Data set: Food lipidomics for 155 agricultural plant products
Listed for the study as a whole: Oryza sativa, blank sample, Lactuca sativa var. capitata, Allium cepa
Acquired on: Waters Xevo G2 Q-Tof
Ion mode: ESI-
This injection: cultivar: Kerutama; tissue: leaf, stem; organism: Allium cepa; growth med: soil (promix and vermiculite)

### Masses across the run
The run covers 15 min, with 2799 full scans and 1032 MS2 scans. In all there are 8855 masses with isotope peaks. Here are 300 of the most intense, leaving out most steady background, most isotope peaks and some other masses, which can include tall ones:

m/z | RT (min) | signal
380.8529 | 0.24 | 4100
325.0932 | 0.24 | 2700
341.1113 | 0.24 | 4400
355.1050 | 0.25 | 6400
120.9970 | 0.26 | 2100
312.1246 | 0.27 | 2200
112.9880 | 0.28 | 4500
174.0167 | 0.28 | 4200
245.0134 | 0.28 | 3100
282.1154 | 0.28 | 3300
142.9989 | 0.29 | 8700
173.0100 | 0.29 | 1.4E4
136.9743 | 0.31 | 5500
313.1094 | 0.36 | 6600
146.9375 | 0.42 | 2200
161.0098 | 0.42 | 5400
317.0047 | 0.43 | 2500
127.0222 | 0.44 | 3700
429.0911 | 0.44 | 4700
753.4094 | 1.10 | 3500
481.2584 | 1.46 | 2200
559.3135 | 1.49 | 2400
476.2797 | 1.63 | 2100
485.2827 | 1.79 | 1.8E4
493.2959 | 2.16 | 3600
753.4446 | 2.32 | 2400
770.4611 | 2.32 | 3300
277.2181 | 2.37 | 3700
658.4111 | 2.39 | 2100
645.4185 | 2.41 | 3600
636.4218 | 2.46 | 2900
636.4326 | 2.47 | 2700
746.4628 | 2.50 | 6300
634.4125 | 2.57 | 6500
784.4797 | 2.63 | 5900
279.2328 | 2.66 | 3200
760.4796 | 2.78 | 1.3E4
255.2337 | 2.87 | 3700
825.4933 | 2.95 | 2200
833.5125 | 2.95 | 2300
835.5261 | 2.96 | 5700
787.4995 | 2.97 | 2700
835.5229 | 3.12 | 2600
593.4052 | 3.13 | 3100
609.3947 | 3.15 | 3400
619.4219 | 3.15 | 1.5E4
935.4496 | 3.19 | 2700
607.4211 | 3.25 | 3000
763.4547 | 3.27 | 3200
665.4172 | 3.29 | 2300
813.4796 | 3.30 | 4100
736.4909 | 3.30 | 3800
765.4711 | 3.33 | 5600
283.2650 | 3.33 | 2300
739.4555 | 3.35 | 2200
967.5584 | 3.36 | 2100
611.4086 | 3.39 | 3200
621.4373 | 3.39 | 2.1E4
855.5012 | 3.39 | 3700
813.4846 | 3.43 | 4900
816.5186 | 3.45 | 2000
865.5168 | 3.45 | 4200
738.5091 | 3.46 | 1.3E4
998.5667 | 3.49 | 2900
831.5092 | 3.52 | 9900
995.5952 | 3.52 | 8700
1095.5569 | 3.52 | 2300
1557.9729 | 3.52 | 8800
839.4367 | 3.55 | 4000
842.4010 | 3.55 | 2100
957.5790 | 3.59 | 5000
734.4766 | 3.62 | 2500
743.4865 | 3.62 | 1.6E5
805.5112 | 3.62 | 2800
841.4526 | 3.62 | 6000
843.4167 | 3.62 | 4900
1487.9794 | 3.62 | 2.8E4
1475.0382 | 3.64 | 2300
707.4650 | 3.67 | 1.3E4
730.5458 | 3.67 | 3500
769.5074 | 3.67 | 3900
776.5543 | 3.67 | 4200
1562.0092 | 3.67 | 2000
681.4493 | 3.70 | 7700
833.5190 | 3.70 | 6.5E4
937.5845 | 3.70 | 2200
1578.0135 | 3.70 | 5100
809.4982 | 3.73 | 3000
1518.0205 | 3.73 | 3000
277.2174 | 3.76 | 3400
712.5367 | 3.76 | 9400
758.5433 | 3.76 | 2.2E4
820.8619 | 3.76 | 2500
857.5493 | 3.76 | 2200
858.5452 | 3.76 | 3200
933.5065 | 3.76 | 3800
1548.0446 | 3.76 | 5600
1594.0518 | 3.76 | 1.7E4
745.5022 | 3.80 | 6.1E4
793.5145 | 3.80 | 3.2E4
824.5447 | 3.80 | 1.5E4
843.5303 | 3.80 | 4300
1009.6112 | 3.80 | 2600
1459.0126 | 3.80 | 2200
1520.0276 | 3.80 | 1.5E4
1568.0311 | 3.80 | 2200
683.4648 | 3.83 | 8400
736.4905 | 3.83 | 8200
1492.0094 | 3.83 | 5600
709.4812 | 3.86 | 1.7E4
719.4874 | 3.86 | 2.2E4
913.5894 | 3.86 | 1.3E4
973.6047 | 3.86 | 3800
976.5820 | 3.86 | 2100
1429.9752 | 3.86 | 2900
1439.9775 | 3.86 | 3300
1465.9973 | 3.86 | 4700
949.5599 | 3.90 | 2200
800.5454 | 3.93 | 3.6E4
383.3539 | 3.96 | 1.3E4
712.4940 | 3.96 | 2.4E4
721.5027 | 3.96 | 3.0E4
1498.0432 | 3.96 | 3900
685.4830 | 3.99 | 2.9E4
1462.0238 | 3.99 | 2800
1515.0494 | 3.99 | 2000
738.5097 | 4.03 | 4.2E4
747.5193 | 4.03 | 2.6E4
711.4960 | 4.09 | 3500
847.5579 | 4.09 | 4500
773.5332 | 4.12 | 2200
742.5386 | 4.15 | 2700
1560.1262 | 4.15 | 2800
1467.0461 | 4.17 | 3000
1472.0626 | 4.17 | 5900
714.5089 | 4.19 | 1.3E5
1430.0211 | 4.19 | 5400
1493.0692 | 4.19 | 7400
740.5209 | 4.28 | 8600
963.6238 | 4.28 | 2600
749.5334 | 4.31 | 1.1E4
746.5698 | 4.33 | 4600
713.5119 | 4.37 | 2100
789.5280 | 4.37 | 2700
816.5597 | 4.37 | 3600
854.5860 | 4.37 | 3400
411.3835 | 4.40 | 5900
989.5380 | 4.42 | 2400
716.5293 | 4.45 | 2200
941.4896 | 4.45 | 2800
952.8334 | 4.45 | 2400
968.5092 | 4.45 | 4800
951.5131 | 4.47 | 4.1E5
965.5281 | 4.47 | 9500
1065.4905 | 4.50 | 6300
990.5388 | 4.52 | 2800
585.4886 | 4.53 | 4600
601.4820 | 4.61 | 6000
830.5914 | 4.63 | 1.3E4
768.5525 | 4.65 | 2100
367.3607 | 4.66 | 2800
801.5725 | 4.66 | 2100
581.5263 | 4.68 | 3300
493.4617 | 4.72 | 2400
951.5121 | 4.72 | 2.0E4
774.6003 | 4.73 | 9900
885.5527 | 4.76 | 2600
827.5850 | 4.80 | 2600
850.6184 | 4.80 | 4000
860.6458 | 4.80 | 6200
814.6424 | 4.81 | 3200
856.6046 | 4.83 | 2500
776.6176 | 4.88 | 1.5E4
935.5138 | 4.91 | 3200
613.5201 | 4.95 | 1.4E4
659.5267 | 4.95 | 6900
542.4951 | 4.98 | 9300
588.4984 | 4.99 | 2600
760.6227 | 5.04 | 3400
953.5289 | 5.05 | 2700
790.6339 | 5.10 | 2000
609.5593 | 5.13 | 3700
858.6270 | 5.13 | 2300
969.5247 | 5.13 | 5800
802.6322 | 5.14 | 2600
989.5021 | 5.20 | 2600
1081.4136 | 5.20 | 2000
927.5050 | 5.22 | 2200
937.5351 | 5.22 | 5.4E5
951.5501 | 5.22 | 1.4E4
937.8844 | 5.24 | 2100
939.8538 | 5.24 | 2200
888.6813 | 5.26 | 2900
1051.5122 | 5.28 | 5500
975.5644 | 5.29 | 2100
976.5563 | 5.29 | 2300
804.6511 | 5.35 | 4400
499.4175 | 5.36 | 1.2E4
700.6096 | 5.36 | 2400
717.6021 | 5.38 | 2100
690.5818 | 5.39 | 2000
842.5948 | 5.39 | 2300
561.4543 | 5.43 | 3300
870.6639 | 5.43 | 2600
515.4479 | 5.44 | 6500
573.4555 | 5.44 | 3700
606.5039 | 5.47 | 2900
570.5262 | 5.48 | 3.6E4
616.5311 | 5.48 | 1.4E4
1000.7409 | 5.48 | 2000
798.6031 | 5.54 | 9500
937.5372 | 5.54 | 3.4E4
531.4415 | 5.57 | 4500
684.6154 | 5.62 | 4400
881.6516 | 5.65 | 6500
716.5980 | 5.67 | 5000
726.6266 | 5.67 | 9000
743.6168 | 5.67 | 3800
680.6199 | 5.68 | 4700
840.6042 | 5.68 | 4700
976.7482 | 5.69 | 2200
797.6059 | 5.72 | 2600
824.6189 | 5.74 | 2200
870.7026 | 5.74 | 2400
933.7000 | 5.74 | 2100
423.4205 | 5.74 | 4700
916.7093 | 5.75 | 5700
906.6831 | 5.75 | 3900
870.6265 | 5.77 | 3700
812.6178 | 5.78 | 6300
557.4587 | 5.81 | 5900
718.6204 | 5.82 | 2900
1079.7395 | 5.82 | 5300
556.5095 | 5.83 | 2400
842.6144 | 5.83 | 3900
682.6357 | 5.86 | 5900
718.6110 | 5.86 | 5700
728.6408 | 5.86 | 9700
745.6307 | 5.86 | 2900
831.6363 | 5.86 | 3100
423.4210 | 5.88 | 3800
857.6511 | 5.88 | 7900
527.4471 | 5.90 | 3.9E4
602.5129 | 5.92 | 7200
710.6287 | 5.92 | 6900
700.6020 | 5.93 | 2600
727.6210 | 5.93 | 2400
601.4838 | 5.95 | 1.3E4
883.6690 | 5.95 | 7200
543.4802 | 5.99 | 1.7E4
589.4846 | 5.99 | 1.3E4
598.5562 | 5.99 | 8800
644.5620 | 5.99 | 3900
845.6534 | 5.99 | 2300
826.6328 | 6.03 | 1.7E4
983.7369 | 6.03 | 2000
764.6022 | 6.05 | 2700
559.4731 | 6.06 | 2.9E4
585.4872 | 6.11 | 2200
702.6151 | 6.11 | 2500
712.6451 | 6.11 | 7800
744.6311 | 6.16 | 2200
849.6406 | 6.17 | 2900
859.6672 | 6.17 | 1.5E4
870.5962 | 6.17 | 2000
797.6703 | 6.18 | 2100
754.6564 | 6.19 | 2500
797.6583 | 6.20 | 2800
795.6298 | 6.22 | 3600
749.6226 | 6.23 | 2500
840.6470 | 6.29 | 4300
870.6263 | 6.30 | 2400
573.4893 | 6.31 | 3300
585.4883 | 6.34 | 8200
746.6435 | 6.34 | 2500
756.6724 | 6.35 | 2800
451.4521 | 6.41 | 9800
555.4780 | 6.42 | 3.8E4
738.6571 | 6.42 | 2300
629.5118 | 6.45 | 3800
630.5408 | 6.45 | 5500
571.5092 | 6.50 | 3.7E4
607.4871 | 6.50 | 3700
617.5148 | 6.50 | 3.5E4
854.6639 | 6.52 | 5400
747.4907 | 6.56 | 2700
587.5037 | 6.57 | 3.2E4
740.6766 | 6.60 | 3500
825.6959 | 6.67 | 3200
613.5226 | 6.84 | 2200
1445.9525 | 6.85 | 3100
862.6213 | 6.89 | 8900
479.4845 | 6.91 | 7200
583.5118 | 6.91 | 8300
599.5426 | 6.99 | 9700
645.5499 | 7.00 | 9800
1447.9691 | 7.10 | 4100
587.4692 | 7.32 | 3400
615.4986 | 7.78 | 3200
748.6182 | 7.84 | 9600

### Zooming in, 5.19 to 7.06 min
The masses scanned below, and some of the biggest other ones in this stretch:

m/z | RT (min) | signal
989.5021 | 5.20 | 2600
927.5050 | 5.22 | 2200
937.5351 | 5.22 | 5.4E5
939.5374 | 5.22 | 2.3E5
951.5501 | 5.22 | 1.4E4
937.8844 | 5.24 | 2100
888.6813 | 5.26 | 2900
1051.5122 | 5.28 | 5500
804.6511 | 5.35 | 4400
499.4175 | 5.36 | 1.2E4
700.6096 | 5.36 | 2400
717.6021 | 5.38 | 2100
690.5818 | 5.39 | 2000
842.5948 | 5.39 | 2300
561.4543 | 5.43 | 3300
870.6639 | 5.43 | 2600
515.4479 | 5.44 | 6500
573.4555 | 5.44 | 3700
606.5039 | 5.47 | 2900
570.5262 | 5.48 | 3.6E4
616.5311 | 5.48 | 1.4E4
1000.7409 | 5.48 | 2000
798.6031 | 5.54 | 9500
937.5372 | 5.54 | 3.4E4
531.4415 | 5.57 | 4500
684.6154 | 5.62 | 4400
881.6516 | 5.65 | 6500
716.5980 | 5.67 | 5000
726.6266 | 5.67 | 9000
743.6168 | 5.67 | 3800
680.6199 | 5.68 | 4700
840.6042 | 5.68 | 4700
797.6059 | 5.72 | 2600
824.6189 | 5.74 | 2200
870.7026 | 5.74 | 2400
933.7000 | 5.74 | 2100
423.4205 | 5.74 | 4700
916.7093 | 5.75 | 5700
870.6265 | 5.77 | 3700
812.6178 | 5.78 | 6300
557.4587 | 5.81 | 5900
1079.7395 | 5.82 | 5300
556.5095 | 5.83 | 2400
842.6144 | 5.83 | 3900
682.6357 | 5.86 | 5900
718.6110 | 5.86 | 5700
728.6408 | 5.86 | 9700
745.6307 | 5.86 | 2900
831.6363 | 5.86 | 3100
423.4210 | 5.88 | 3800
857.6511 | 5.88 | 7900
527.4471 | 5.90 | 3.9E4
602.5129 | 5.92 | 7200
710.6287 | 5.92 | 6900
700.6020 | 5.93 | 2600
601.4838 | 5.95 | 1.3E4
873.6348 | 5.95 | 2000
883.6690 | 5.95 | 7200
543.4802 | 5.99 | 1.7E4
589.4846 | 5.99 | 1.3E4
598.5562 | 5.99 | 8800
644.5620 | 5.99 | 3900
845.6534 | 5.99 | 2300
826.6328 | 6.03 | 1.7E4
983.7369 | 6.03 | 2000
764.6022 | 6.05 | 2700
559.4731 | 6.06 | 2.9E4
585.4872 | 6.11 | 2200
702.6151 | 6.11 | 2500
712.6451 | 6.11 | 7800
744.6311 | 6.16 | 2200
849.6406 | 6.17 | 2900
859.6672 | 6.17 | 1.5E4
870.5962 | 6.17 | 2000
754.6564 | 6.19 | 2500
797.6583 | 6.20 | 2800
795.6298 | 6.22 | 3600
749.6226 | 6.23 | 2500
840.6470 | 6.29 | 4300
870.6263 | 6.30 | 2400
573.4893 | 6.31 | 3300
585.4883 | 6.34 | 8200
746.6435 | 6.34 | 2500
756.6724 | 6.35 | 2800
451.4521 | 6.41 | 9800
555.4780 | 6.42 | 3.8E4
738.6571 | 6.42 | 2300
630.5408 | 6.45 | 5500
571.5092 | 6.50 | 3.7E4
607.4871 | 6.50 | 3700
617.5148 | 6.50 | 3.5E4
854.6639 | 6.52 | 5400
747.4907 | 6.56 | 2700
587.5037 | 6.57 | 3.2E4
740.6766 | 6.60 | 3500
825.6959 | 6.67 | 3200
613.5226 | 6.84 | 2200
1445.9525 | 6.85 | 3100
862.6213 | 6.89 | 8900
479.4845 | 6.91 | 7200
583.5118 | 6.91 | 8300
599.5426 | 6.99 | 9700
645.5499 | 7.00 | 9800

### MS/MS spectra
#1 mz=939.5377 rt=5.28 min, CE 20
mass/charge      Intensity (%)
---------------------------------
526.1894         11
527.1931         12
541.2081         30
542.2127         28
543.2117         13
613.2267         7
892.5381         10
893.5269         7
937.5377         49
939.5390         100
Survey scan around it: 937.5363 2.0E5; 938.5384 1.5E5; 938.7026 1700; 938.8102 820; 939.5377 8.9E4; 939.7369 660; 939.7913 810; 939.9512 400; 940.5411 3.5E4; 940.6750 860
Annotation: Precursor loses CH2O2 to 893.5269.

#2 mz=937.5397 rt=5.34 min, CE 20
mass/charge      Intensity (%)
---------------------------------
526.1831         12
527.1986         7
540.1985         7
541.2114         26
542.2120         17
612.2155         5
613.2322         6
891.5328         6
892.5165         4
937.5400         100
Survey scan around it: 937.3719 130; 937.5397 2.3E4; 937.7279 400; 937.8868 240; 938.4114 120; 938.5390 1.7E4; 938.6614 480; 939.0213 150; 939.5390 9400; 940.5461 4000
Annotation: Precursor loses CH3NO to 892.5165, CH2O2 to 891.5328.

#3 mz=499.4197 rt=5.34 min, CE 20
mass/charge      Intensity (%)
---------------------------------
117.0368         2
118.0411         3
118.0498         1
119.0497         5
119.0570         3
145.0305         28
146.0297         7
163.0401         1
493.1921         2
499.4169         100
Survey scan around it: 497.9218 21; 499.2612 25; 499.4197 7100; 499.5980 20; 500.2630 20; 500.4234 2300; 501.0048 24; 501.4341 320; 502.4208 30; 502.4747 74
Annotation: Fragments: 163.0401 C9H7O3-, 119.0497 C8H7O-. Ion formula C33H55O3-; adduct and structure open.

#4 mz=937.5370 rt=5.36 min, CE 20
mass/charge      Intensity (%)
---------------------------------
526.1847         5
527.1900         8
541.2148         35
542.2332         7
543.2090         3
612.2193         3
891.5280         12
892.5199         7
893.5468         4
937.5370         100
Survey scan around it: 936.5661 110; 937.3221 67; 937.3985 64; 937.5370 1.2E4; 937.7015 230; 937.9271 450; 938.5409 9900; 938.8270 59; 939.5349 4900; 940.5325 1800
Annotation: Precursor loses CO2 to 893.5468, CH2O2 to 891.5280.

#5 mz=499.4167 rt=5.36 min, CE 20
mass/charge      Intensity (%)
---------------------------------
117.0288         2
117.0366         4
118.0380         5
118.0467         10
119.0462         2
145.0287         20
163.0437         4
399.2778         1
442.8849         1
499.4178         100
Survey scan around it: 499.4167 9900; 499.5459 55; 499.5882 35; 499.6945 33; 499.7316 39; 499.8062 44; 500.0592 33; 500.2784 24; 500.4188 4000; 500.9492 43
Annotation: Ion formula C33H55O3-; adduct and structure open. A better scan would help confirm this.

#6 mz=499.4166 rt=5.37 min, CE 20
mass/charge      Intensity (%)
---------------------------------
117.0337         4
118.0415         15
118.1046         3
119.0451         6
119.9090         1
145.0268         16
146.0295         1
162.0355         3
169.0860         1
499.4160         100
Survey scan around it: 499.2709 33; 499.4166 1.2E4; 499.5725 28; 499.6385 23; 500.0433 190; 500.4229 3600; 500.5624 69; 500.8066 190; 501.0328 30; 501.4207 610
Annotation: Ion formula C33H55O3-; adduct and structure open. A better scan would help confirm this.

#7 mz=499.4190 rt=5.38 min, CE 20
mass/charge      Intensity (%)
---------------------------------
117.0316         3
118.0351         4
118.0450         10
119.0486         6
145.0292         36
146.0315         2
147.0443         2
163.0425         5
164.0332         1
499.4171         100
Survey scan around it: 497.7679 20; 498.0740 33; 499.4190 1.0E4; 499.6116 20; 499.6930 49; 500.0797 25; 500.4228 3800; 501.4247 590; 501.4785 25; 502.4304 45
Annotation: Tentatively tetracosyl 3-(4-hydroxyphenyl)prop-2-enoate, CCCCCCCCCCCCCCCCCCCCCCCCOC(=O)C=Cc1ccc(O)cc1 or a related isomer (C33H56O3, [M-H]-). A better scan would help confirm this.

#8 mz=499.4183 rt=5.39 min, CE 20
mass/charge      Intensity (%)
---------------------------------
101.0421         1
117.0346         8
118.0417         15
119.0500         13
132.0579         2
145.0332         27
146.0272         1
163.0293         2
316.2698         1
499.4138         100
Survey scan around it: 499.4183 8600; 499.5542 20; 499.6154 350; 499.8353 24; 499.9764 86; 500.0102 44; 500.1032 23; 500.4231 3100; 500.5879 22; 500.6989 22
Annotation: Fragment formulas: 119.0500 C8H7O-, 117.0346 C8H5O-. Ion formula C33H55O3-; adduct and structure open.

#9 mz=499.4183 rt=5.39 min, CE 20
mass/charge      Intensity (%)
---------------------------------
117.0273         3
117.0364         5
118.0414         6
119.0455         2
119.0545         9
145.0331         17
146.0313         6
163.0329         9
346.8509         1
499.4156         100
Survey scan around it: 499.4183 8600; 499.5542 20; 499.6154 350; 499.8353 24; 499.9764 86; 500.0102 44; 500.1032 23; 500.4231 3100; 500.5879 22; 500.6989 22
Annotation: Best ion formula, uncertain: C33H55O3-. A better scan would help confirm this.

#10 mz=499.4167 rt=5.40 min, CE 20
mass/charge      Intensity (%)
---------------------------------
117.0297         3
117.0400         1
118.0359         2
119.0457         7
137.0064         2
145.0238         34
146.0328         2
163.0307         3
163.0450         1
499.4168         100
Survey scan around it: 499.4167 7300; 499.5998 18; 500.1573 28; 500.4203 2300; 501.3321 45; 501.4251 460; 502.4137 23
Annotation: Best ion formula, uncertain: C33H55O3-. A better scan would help confirm this.

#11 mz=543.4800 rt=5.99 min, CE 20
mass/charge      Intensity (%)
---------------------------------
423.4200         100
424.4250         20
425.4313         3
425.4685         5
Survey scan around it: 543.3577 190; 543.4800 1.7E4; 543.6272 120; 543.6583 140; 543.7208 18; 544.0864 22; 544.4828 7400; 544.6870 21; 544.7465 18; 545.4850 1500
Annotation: Likely formula C36H64O3 ([M-H]-, ion C36H63O3-).
Possible structures for C36H64O3 [M-H]- (probability): Bongardol, CCCCCCCCCCCCCCCCCCCCCCCCCCCC(=O)OCCc1ccc(O)cc1: 35% | not listed: 65%

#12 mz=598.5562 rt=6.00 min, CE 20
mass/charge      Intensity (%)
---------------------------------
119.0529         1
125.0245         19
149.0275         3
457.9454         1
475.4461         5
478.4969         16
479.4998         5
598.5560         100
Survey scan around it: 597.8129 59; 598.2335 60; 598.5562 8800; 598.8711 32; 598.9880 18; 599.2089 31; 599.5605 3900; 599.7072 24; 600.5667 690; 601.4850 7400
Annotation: Best ion formula, uncertain: C40H72NO2-. A better scan would help confirm this.

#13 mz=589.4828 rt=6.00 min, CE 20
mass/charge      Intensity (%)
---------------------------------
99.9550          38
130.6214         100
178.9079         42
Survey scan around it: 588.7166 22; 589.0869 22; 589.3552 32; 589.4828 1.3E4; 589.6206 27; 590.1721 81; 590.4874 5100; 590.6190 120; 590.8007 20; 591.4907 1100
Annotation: Elutes with scan 11, and the two masses fit one molecule, C36H64O3, as [M-H]- there and [M+HCOO]- here. That would make the ion C37H65O5-.

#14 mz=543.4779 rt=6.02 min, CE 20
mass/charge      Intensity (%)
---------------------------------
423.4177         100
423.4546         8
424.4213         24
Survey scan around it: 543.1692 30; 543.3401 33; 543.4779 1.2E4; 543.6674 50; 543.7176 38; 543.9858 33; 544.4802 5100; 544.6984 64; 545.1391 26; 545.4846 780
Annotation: Tentatively Bongardol, CCCCCCCCCCCCCCCCCCCCCCCCCCCC(=O)OCCc1ccc(O)cc1 or a related isomer (C36H64O3, [M-H]-).

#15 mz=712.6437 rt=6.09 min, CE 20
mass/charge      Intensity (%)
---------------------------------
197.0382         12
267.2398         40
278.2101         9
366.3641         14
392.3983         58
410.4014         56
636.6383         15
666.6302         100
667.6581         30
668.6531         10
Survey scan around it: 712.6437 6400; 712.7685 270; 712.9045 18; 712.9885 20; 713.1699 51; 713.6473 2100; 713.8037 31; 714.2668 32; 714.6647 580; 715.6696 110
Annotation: Fragments: 668.6531 C42H86NO4-, 410.4014 C26H52NO2-. Ion formula C43H86NO6-; adduct and structure open.

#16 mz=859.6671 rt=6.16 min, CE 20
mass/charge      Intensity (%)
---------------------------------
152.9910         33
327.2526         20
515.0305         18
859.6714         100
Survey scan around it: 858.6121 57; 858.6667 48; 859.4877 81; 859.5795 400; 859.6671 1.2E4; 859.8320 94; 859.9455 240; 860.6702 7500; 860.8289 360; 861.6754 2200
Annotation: Best ion formula, uncertain: C52H91O9-. A better scan would help confirm this.

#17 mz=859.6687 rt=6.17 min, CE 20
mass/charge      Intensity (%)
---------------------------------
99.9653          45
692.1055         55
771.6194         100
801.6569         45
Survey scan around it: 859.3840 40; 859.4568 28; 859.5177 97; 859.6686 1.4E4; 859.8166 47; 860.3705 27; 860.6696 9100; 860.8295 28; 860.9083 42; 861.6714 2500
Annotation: Best ion formula, uncertain: C52H91O9-. A better scan would help confirm this.

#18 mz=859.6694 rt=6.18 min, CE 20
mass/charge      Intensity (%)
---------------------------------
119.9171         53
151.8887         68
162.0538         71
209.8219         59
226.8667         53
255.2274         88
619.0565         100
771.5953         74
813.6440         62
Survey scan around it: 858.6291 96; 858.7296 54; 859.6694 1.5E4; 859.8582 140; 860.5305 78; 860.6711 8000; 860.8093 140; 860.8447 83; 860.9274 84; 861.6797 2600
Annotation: Best ion formula, uncertain: C52H91O9-. A better scan would help confirm this.

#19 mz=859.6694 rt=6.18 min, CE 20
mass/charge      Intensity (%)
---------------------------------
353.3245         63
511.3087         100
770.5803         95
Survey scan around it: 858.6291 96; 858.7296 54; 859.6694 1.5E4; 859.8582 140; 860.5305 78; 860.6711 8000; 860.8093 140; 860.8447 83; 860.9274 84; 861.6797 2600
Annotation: Best ion formula, uncertain: C52H91O9-. A better scan would help confirm this.

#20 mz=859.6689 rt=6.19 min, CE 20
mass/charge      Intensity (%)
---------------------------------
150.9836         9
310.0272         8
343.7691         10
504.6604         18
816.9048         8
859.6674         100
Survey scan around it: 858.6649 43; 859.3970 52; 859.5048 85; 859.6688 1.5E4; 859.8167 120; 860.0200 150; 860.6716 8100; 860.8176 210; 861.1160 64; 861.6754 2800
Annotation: Best ion formula, uncertain: C52H91O9-. A better scan would help confirm this.

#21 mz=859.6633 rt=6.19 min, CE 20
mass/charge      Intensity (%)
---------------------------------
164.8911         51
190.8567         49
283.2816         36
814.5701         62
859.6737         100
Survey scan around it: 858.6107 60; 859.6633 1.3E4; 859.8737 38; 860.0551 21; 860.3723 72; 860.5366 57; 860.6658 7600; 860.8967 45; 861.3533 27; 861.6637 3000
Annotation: Best ion formula, uncertain: C52H91O9-. A better scan would help confirm this. Much of the strong signal is not assigned to this ion.

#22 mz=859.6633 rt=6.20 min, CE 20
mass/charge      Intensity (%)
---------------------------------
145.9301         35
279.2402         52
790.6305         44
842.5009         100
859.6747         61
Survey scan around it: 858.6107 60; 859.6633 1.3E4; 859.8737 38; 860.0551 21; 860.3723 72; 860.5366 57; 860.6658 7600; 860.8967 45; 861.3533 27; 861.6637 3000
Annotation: Best ion formula, uncertain: C52H91O9-. A better scan would help confirm this. Much of the strong signal is not assigned to this ion.

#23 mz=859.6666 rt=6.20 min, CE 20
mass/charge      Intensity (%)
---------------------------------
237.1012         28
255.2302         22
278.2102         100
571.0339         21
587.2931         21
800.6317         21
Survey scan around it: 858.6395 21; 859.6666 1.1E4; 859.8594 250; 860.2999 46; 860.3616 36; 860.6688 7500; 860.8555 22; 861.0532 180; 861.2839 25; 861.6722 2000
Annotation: Best ion formula, uncertain: C52H91O9-. A better scan would help confirm this.

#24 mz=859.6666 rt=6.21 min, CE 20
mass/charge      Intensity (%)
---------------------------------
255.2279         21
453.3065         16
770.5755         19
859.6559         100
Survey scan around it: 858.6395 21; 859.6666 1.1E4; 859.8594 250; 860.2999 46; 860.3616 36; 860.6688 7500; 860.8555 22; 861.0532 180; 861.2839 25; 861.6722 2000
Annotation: Best ion formula, uncertain: C52H91O9-. A better scan would help confirm this.

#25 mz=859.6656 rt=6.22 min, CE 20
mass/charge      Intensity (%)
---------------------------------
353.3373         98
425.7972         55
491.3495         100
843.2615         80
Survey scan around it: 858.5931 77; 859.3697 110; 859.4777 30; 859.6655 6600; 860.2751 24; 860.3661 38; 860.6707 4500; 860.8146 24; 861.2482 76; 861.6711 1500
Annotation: Best ion formula, uncertain: C52H91O9-. A better scan would help confirm this. Much of the strong signal is not assigned to this ion.

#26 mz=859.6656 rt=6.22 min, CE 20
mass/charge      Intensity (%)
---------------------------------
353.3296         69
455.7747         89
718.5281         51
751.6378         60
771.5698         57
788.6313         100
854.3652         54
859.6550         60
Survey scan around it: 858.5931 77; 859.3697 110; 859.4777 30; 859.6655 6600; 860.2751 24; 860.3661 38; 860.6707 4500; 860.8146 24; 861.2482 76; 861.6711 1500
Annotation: Best ion formula, uncertain: C52H91O9-. A better scan would help confirm this. Much of the strong signal is not assigned to this ion.

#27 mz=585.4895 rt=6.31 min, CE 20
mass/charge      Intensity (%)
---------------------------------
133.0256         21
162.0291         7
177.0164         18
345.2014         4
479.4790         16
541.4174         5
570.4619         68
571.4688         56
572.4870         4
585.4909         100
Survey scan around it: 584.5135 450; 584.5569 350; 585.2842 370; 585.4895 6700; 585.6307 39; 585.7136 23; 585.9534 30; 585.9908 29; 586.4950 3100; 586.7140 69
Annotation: Likely formula C38H66O4 ([M-H]-, ion C38H65O4-). A better scan would help confirm this.
Possible structures for C38H66O4 [M-H]- (probability): octacosyl (E)-3-(4-hydroxy-3-methoxyphenyl)prop-2-enoate, CCCCCCCCCCCCCCCCCCCCCCCCCCCCOC(=O)C=Cc1ccc(O)c(OC)c1: 17% | Erythrinasinate A, CCCCCCCCCCCCCCCCCCCCCCCCCCCCOC(=O)C=Cc1ccc(OC)c(O)c1: 6% | not listed: 77%

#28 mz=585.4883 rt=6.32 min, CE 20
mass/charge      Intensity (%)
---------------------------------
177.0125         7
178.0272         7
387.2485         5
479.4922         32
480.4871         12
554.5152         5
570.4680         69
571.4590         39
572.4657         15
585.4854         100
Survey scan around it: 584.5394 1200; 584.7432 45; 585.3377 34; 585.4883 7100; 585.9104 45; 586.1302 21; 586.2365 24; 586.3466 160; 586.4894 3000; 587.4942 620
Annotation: Best ion formula, uncertain: C38H65O4-. A better scan would help confirm this.

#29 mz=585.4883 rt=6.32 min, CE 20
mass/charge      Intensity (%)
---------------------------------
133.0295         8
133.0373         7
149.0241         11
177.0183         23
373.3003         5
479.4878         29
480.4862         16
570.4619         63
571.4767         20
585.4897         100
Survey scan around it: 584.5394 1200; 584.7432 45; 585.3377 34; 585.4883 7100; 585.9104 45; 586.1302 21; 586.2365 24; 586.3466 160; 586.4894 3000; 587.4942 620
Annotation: Likely formula C38H66O4 ([M-H]-, ion C38H65O4-). A better scan would help confirm this.
Possible structures for C38H66O4 [M-H]- (probability): octacosyl (E)-3-(4-hydroxy-3-methoxyphenyl)prop-2-enoate, CCCCCCCCCCCCCCCCCCCCCCCCCCCCOC(=O)C=Cc1ccc(O)c(OC)c1: 17% | Erythrinasinate A, CCCCCCCCCCCCCCCCCCCCCCCCCCCCOC(=O)C=Cc1ccc(OC)c(O)c1: 6% | not listed: 77%

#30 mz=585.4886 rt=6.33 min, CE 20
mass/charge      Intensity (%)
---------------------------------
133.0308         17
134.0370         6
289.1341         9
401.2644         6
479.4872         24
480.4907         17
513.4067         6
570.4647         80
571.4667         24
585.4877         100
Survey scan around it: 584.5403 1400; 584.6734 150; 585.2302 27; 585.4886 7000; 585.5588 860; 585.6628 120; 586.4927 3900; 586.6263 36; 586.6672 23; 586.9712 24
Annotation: Best ion formula, uncertain: C38H65O4-. A better scan would help confirm this.

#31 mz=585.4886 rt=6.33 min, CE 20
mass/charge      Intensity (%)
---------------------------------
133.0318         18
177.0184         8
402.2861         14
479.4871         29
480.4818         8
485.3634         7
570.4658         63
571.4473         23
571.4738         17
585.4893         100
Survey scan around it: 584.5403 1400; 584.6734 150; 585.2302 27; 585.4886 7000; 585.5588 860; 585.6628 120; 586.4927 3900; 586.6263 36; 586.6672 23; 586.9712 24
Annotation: Assigned ions: 571.4738 C37H63O4-, 485.3634 C31H49O4-, 177.0184 C9H5O4-. Likely formula C38H66O4 ([M-H]-, ion C38H65O4-).
Possible structures for C38H66O4 [M-H]- (probability): octacosyl (E)-3-(4-hydroxy-3-methoxyphenyl)prop-2-enoate, CCCCCCCCCCCCCCCCCCCCCCCCCCCCOC(=O)C=Cc1ccc(O)c(OC)c1: 23% | Erythrinasinate A, CCCCCCCCCCCCCCCCCCCCCCCCCCCCOC(=O)C=Cc1ccc(OC)c(O)c1: 8% | not listed: 69%

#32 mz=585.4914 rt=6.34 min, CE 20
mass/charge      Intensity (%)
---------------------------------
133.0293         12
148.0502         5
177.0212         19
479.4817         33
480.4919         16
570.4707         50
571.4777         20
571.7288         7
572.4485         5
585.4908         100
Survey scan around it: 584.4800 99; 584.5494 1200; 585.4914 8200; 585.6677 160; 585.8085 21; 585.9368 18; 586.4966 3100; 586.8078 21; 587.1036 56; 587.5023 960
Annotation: Best ion formula, uncertain: C38H65O4-. A better scan would help confirm this.

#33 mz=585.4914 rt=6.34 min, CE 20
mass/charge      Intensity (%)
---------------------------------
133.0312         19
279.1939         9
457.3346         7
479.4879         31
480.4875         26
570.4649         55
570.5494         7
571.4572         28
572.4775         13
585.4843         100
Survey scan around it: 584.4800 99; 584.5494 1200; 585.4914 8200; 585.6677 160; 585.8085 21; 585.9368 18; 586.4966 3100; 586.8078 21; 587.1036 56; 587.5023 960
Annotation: Best ion formula, uncertain: C38H65O4-. A better scan would help confirm this.

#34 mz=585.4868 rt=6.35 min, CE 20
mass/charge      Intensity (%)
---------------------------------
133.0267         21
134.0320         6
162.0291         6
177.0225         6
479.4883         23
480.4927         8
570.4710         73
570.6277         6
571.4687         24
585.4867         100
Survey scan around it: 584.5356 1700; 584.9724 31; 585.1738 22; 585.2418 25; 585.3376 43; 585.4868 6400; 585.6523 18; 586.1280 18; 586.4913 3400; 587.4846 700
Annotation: Best ion formula, uncertain: C38H65O4-. A better scan would help confirm this.

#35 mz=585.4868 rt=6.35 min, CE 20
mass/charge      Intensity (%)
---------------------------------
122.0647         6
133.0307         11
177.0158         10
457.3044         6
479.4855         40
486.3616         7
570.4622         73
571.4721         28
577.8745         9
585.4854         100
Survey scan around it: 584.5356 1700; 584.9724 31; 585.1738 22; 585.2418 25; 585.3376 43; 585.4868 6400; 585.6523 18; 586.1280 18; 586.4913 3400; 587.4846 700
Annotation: Likely formula C38H66O4 ([M-H]-, ion C38H65O4-). A better scan would help confirm this.
Possible structures for C38H66O4 [M-H]- (probability): octacosyl (E)-3-(4-hydroxy-3-methoxyphenyl)prop-2-enoate, CCCCCCCCCCCCCCCCCCCCCCCCCCCCOC(=O)C=Cc1ccc(O)c(OC)c1: 17% | Erythrinasinate A, CCCCCCCCCCCCCCCCCCCCCCCCCCCCOC(=O)C=Cc1ccc(OC)c(O)c1: 6% | not listed: 77%

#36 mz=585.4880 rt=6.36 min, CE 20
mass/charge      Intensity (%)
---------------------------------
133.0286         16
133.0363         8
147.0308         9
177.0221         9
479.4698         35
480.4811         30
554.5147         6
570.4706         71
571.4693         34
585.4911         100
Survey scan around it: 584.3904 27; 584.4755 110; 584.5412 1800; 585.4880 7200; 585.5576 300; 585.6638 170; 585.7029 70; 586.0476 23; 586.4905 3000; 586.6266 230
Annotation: Fragment formulas: 571.4693 C37H63O4-, 133.0286 C8H5O2-. Best ion formula, uncertain: C38H65O4-.

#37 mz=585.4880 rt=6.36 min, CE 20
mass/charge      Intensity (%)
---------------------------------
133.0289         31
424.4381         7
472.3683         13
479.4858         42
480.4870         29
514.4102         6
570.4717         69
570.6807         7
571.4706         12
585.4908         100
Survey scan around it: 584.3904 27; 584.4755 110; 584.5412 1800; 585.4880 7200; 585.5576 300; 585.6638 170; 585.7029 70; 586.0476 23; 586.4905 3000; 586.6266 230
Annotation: Assigned product ions: 571.4706 C37H63O4-, 133.0289 C8H5O2-. Best ion formula, uncertain: C38H65O4-.

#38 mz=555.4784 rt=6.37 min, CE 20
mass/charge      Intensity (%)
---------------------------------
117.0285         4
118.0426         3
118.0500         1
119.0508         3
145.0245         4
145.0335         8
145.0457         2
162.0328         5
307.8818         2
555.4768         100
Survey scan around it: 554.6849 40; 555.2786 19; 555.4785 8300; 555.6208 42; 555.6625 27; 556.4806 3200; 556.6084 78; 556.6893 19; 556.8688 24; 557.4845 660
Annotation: Ion formula C37H63O3-; adduct and structure open. A better scan would help confirm this.

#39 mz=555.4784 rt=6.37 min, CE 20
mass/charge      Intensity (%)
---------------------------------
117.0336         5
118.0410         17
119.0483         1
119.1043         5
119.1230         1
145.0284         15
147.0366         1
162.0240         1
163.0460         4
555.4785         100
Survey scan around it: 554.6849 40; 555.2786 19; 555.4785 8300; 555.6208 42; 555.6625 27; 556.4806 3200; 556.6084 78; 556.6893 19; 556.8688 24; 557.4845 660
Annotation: Ion formula C37H63O3-; adduct and structure open. A better scan would help confirm this.

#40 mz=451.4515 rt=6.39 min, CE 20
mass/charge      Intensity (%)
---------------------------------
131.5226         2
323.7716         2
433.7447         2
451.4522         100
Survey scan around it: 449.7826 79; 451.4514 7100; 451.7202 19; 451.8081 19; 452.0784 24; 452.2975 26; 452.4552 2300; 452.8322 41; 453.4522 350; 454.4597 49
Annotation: Best ion formula, uncertain: C30H59O2-. A better scan would help confirm this.

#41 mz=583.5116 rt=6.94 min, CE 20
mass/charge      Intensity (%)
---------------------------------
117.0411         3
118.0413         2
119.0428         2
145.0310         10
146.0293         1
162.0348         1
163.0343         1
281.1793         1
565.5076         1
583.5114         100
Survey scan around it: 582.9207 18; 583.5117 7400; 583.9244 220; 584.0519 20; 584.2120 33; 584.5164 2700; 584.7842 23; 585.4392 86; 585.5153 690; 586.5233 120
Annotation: Ion formula C39H67O3-; adduct and structure open. A better scan would help confirm this.

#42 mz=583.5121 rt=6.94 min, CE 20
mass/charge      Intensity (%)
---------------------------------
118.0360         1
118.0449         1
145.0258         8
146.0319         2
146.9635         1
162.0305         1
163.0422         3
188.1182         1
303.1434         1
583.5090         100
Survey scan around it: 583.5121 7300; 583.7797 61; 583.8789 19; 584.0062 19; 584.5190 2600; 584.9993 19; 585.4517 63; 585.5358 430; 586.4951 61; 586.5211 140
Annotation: Ion formula C39H67O3-; adduct and structure open. A better scan would help confirm this.

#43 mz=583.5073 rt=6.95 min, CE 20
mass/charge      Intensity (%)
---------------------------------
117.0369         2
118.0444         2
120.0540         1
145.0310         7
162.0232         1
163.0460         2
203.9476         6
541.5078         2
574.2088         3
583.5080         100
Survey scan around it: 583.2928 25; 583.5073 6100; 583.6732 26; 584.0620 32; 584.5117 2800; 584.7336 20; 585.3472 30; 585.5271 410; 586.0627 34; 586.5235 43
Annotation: Ion formula C39H67O3-; adduct and structure open. A better scan would help confirm this.

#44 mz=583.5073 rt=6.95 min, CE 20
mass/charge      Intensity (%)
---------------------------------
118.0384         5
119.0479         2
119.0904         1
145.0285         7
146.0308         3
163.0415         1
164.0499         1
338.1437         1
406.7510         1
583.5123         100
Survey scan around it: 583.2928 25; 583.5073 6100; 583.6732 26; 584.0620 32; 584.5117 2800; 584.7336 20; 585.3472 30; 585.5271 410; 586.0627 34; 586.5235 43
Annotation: Ion formula C39H67O3-; adduct and structure open. A better scan would help confirm this.

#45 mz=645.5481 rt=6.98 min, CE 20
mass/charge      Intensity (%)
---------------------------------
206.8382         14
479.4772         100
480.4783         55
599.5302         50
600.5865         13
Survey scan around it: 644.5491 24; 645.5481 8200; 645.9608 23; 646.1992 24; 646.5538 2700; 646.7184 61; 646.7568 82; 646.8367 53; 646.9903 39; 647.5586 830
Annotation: Best ion formula, uncertain: C41H73O5-. Another ion of the same compound would help confirm this. Much of the strong signal is not assigned to this ion.

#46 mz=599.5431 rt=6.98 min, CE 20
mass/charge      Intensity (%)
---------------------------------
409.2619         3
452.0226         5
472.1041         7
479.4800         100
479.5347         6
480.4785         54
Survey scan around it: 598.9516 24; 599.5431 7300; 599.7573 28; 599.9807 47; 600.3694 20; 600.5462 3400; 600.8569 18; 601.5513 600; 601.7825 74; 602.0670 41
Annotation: Best ion formula, uncertain: C40H71O3-. A better scan would help confirm this.
Possible structures for C40H72O3 [M-H]- (probability): 2-(4-hydroxyphenyl)ethyl dotriacontanoate, CCCCCCCCCCCCCCCCCCCCCCCCCCCCCCCC(=O)OCCc1ccc(O)cc1: 12% | not listed: 88%

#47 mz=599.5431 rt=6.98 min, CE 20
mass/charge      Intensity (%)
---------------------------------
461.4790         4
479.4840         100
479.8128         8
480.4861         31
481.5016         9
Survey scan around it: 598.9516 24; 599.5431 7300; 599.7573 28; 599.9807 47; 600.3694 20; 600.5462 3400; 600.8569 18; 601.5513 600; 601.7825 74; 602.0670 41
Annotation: Best ion formula, uncertain: C40H71O3-. A better scan would help confirm this.
Possible structures for C40H72O3 [M-H]- (probability): 2-(4-hydroxyphenyl)ethyl dotriacontanoate, CCCCCCCCCCCCCCCCCCCCCCCCCCCCCCCC(=O)OCCc1ccc(O)cc1: 12% | not listed: 88%

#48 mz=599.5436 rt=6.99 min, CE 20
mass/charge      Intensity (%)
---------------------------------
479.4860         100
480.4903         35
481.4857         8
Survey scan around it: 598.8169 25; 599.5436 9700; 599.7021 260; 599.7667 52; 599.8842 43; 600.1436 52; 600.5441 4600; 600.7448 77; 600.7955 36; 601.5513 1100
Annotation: Best ion formula, uncertain: C40H71O3-. Likely class: Phenols.
Possible structures for C40H72O3 [M-H]- (probability): 2-(4-hydroxyphenyl)ethyl dotriacontanoate, CCCCCCCCCCCCCCCCCCCCCCCCCCCCCCCC(=O)OCCc1ccc(O)cc1: 18% | not listed: 82%

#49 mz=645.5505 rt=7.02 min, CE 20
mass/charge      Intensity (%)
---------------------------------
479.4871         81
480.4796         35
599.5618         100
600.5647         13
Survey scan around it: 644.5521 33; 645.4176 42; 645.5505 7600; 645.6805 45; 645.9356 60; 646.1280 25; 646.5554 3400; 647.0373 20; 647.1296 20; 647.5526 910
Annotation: Best ion formula, uncertain: C41H73O5-. Another ion of the same compound would help confirm this.

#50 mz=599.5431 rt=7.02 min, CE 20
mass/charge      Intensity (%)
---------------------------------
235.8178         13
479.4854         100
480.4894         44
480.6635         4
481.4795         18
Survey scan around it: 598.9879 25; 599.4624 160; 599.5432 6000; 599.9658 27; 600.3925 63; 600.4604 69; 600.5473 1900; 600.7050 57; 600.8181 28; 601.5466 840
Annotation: Assigned ions: 481.4795 C35H61-, 479.4854 C32H63O2-. Best ion formula, uncertain: C40H71O3-.
Possible structures for C40H72O3 [M-H]- (probability): 2-(4-hydroxyphenyl)ethyl dotriacontanoate, CCCCCCCCCCCCCCCCCCCCCCCCCCCCCCCC(=O)OCCc1ccc(O)cc1: 18% | not listed: 82%

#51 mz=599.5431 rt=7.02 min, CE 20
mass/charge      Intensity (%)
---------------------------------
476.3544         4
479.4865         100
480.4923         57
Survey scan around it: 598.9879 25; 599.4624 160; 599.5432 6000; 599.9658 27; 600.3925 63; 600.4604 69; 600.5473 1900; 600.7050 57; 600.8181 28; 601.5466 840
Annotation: Best ion formula, uncertain: C40H71O3-. A better scan would help confirm this.

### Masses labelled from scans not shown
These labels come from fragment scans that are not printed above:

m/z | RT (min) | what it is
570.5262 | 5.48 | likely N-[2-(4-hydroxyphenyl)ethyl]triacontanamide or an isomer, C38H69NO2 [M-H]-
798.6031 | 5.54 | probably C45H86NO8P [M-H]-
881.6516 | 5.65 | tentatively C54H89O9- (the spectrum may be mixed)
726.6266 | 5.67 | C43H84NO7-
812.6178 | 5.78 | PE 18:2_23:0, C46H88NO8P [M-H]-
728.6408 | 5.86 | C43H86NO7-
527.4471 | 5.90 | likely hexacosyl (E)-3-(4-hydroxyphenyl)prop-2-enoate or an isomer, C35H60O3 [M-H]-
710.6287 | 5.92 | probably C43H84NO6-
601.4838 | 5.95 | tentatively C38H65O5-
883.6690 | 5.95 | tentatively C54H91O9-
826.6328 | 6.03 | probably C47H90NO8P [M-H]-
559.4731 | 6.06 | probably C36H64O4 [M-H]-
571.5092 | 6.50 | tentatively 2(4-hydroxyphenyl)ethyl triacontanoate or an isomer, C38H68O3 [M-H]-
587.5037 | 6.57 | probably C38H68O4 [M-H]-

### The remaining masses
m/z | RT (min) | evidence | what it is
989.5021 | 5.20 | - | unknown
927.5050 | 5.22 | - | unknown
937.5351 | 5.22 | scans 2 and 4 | unknown
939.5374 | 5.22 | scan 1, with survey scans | probably an isotope peak of 937.5351
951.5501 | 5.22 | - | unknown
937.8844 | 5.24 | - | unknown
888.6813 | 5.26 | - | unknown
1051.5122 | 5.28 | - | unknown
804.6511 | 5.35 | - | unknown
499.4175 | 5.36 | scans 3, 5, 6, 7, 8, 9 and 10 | tentatively tetracosyl 3-(4-hydroxyphenyl)prop-2-enoate or an isomer, C33H56O3 [M-H]-
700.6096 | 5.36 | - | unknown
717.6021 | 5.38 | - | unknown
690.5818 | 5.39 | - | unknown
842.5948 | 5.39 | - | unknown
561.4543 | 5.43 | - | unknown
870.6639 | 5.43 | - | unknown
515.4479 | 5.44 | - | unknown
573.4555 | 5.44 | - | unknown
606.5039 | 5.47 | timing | probably [M+Cl]- of the molecule that gives 570.5262 (likely N-[2-(4-hydroxyphenyl)ethyl]triacontanamide or an isomer)
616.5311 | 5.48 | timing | probably [M+HCOO]- of the molecule that gives 570.5262 (likely N-[2-(4-hydroxyphenyl)ethyl]triacontanamide or an isomer)
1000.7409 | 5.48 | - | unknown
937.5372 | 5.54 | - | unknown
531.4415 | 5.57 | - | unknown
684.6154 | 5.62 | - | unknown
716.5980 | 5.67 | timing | probably [M+Cl]- of the molecule that gives 726.6266 (C42H83NO5)
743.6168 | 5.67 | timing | probably [M+NO3]- of the molecule that gives 726.6266 (C42H83NO5)
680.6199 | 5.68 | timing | probably [M-H]- of the molecule that gives 726.6266 (C42H83NO5)
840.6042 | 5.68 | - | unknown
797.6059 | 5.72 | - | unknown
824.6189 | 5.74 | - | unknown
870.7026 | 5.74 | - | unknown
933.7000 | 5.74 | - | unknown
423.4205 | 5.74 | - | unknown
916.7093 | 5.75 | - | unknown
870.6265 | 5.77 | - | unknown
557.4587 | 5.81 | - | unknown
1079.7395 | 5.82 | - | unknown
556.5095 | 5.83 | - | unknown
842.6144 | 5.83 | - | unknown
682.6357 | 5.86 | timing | probably [M-H]- of the molecule that gives 728.6408 (C42H85NO5)
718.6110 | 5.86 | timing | probably [M+Cl]- of the molecule that gives 728.6408 (C42H85NO5)
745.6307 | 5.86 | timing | probably [M+NO3]- of the molecule that gives 728.6408 (C42H85NO5)
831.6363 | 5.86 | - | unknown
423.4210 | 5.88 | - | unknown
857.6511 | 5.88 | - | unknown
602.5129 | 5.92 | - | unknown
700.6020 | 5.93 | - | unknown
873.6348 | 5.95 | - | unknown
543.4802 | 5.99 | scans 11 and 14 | tentatively Bongardol or an isomer, C36H64O3 [M-H]-
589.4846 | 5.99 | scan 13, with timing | probably [M+HCOO]- of the molecule that gives 543.4802 (tentatively Bongardol or an isomer)
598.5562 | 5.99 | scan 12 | tentatively C40H72NO2-
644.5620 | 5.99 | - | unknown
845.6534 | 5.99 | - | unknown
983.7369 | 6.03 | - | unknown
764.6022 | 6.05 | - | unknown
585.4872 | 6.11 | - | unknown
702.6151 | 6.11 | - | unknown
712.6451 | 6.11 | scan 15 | probably C43H86NO6-
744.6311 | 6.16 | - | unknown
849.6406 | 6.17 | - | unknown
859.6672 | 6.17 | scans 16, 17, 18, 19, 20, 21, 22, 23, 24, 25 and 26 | tentatively C52H91O9-
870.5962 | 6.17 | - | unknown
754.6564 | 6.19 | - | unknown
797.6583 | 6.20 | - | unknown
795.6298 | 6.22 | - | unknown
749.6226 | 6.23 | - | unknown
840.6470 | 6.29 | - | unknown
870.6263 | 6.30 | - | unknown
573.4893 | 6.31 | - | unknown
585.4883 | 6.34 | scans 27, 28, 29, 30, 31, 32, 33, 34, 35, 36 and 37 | probably C38H66O4 [M-H]-
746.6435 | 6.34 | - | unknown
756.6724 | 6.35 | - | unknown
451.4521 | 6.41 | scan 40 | tentatively C30H59O2-
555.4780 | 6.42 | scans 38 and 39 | probably C37H63O3-
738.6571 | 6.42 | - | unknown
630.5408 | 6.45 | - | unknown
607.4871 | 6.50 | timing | probably [M+Cl]- of the molecule that gives 571.5092 (tentatively 2(4-hydroxyphenyl)ethyl triacontanoate or an isomer)
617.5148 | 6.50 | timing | probably [M+HCOO]- of the molecule that gives 571.5092 (tentatively 2(4-hydroxyphenyl)ethyl triacontanoate or an isomer)
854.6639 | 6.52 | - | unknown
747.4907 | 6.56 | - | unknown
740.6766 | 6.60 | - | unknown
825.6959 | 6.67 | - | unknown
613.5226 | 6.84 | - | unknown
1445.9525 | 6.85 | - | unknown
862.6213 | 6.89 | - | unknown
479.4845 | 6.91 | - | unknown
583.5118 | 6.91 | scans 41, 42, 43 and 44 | probably C39H67O3-
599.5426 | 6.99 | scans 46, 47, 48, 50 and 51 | tentatively C40H71O3-
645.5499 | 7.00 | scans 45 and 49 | tentatively C41H73O5- (the spectrum may be mixed)

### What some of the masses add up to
- At 5.48 min, 3 masses probably come from one molecule, likely N-[2-(4-hydroxyphenyl)ethyl]triacontanamide or an isomer (C38H69NO2): 570.5262 [M-H]-, 616.5311 [M+HCOO]- and 606.5039 [M+Cl]-.
- At 5.67 min, 4 masses probably come from one molecule, C42H83NO5: 726.6266 [M+HCOO]-, 680.6199 [M-H]-, 716.5980 [M+Cl]- and 743.6168 [M+NO3]-.
- At 5.86 min, 4 masses probably come from one molecule, C42H85NO5: 728.6408 [M+HCOO]-, 682.6357 [M-H]-, 718.6110 [M+Cl]- and 745.6307 [M+NO3]-.
- At 5.99 min, 2 masses probably come from one molecule, tentatively Bongardol or an isomer (C36H64O3): 543.4802 [M-H]- and 589.4846 [M+HCOO]-.
- At 6.50 min, 3 masses probably come from one molecule, tentatively 2(4-hydroxyphenyl)ethyl triacontanoate or an isomer (C38H68O3): 571.5092 [M-H]-, 617.5148 [M+HCOO]- and 607.4871 [M+Cl]-.